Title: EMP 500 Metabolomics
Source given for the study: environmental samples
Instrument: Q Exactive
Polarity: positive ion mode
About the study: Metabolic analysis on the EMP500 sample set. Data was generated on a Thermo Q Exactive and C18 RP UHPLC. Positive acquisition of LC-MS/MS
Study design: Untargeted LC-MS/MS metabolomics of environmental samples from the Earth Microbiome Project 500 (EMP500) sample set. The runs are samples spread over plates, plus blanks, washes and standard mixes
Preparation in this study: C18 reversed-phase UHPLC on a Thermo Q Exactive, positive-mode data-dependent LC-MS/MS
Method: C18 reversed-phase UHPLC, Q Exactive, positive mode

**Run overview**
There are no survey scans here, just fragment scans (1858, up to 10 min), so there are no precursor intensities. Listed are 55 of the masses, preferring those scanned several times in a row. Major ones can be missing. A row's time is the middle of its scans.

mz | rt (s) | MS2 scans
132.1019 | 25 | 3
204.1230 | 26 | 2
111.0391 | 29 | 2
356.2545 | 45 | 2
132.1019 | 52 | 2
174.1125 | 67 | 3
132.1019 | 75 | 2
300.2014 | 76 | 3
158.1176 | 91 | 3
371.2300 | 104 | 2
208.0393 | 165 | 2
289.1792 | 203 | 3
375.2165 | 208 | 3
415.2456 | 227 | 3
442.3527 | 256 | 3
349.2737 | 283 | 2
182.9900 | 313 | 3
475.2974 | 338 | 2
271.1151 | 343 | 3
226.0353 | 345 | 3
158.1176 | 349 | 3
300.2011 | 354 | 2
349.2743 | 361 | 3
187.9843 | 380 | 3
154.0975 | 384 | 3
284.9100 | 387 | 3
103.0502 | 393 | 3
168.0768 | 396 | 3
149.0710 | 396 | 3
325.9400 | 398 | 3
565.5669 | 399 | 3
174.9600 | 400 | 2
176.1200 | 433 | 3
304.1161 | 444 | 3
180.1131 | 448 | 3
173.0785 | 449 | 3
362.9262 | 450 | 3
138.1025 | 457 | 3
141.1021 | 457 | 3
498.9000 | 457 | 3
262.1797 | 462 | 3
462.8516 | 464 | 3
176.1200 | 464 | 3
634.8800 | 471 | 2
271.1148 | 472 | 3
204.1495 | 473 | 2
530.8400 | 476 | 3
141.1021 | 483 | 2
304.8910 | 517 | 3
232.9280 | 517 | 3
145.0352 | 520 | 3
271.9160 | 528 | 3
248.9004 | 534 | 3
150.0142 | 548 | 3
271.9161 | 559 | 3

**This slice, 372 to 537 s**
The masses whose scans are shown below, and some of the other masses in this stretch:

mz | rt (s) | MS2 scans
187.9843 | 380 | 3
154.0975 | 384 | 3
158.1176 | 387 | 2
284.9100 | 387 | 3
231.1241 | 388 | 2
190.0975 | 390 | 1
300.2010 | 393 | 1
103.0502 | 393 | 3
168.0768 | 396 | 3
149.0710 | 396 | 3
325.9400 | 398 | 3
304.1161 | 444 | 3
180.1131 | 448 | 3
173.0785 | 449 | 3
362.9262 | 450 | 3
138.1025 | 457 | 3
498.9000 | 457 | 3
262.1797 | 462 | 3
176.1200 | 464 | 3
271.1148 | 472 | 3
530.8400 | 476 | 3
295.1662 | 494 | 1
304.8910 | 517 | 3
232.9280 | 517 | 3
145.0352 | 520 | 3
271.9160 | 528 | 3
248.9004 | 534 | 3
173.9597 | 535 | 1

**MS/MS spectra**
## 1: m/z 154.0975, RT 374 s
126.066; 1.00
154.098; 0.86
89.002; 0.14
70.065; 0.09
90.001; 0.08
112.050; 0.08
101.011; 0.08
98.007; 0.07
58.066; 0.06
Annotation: Composition C7H12N3O+; not identified further. (p = 1.00).
Fragment ions:
- 58.066 C3H8N+
- 70.065 C4H8N+
- 112.050 C4H6N3O+
- 126.066 C5H8N3O+
- 154.098 C7H12N3O+ precursor

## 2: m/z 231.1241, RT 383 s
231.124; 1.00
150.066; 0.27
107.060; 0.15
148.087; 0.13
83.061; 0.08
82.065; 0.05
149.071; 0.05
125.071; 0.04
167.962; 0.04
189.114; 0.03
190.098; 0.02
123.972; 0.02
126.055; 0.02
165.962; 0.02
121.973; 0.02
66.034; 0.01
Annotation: C12H15N4O+; most likely C12H14N4O as [M+H]+. No structure assigned. (p = 0.95).
Fragment ions:
- 66.034 C4H4N+
- 82.065 C5H8N+
- 83.061 C4H7N2+
- 107.060 C6H7N2+
- 125.071 C6H9N2O+
- 148.087 C8H10N3+
- 149.071 C8H9N2O+
- 150.066 C7H8N3O+
- 189.114 C10H13N4+
- 190.098 C10H12N3O+
- 231.124 C12H15N4O+ precursor
Chance of each structure for C12H14N4O [M+H]+:
- Cc1cc(-n2c(C)nc(C)cc2=O)nc(C)n1 (in silico): 0.06
- Cc1cc(N2N=C(C3CC3)CC2=O)nc(C)n1: 0.04
- other: 0.90

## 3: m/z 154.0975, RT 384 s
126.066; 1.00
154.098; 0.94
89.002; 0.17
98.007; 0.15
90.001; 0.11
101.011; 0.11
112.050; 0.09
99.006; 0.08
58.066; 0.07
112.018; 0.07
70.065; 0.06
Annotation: Composition C7H12N3O+; not identified further. (p = 1.00).
Fragment ions:
- 58.066 C3H8N+
- 70.065 C4H8N+
- 112.050 C4H6N3O+
- 126.066 C5H8N3O+
- 154.098 C7H12N3O+ precursor

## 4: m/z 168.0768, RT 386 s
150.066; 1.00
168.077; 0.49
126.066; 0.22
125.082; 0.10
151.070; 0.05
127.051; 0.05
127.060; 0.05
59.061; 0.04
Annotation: C7H10N3O2+; most likely C7H9N3O2 as [M+H]+. No structure assigned. (p = 0.97).
Fragment ions:
- 59.061 C2H7N2+
- 126.066 C5H8N3O+
- 150.066 C7H8N3O+
- 168.077 C7H10N3O2+ precursor
Chance of each structure for C7H9N3O2 [M+H]+:
- N-(6-methoxypyrimidin-4-yl)acetamide, COc1cc(NC(C)=O)ncn1: 0.06
- CC(=O)c1c(N)nc(C)[nH]c1=O (in silico): 0.04
- N-(2-methyl-6-oxo-1H-pyrimidin-4-yl)acetamide, CC(=O)Nc1cc(=O)[nH]c(C)n1 (in silico): 0.03
- other: 0.87

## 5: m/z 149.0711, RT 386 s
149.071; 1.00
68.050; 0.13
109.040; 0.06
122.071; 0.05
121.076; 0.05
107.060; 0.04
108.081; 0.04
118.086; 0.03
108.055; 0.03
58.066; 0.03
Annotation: Composition C8H9N2O+; not identified further. (p = 1.00).
Fragment ions:
- 68.050 C4H6N+
- 107.060 C6H7N2+
- 109.040 C5H5N2O+
- 121.076 C7H9N2+
- 149.071 C8H9N2O+ precursor

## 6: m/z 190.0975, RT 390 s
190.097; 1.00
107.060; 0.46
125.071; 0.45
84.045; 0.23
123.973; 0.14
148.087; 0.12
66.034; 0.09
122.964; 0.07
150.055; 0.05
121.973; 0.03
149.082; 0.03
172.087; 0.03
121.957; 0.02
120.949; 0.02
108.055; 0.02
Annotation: Composition C10H12N3O+; not identified further. (p = 1.00).
Fragment ions:
- 66.034 C4H4N+
- 84.045 C4H6NO+
- 107.060 C6H7N2+
- 108.055 C5H6N3+
- 125.071 C6H9N2O+
- 148.087 C8H10N3+
- 172.087 C10H10N3+
- 190.097 C10H12N3O+ precursor

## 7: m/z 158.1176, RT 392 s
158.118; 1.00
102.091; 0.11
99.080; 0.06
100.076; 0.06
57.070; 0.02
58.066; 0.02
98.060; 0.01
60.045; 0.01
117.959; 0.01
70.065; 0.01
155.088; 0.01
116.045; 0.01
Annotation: Composition C8H16NO2+; not identified further. (p = 1.00).
Fragment ions:
- 57.070 C4H9+
- 58.066 C3H8N+
- 60.045 C2H6NO+
- 70.065 C4H8N+
- 98.060 C5H8NO+
- 99.080 C6H11O+
- 100.076 C5H10NO+
- 102.091 C5H12NO+
- 158.118 C8H16NO2+ precursor

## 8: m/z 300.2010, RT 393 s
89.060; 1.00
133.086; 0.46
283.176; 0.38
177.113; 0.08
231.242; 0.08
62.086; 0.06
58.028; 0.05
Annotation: Hexaethylene glycol, OCCOCCOCCOCCOCCOCCO; C12H26O7, [M+NH4]+. No standard was run. (p = 0.93). Class: Organooxygen compounds.
Fragment ions:
- 89.060 C4H9O2+
- 133.086 C6H13O3+
- 283.176 C12H27O7+
Chance of each structure for C12H26O7 [M+NH4]+:
- Hexaethylene glycol, OCCOCCOCCOCCOCCOCCO: 0.93
- other: 0.07

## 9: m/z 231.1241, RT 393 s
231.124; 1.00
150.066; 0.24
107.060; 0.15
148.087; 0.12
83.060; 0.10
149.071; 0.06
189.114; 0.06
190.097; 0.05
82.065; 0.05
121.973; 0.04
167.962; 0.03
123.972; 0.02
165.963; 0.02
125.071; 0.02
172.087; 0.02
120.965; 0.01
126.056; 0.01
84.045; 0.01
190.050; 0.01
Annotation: C12H15N4O+; most likely C12H14N4O as [M+H]+. No structure assigned. (p = 0.95).
Fragment ions:
- 82.065 C5H8N+
- 83.060 C4H7N2+
- 84.045 C4H6NO+
- 107.060 C6H7N2+
- 125.071 C6H9N2O+
- 148.087 C8H10N3+
- 149.071 C8H9N2O+
- 150.066 C7H8N3O+
- 172.087 C10H10N3+
- 189.114 C10H13N4+
- 190.097 C10H12N3O+
- 231.124 C12H15N4O+ precursor
Chance of each structure for C12H14N4O [M+H]+:
- Cc1cc(-n2c(C)nc(C)cc2=O)nc(C)n1 (in silico): 0.06
- Cc1cc(N2N=C(C3CC3)CC2=O)nc(C)n1: 0.04
- other: 0.90

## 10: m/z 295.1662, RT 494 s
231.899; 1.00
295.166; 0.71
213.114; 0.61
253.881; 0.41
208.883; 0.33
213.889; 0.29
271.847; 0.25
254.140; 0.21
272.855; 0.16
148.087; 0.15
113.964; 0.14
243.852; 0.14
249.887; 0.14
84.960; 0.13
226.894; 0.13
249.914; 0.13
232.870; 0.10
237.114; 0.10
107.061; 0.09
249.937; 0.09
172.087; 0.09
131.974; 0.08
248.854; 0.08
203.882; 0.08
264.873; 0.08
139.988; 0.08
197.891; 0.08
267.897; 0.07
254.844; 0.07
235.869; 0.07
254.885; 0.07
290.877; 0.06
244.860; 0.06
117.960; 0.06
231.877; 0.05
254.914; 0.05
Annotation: Small ions: 148.087 C8H10N3+, 107.061 C6H7N2+. Formula: undetermined. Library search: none.

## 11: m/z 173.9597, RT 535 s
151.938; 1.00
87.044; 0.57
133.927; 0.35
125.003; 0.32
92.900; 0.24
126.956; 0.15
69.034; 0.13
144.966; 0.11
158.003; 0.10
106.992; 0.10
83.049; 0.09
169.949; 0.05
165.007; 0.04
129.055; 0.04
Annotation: Reads as inorganic or metal-containing ion. (p = 0.80)

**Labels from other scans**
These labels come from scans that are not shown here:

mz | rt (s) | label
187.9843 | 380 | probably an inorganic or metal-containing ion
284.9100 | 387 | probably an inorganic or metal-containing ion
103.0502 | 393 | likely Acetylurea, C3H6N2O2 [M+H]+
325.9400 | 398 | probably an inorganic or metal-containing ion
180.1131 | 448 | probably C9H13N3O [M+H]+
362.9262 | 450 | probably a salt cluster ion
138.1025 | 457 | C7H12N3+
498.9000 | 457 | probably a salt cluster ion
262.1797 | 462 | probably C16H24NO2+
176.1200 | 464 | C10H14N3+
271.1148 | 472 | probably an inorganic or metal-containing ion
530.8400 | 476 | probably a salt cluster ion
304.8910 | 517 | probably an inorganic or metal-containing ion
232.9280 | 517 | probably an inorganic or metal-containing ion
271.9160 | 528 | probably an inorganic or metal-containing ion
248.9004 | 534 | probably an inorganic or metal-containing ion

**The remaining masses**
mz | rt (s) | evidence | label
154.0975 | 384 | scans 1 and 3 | C7H12N3O+
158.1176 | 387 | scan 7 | C8H16NO2+
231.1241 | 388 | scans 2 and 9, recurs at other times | probably C12H14N4O [M+H]+ (perhaps background, or a peak's tail)
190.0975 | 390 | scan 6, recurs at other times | C10H12N3O+ (perhaps background, or a peak's tail)
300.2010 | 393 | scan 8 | Hexaethylene glycol, C12H26O7 [M+NH4]+, usually a lab contaminant
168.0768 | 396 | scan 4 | probably C7H9N3O2 [M+H]+
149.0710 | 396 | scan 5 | C8H9N2O+
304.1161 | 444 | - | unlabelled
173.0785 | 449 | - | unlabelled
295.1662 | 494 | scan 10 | unlabelled
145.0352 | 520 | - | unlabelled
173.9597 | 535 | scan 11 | probably an inorganic or metal-containing ion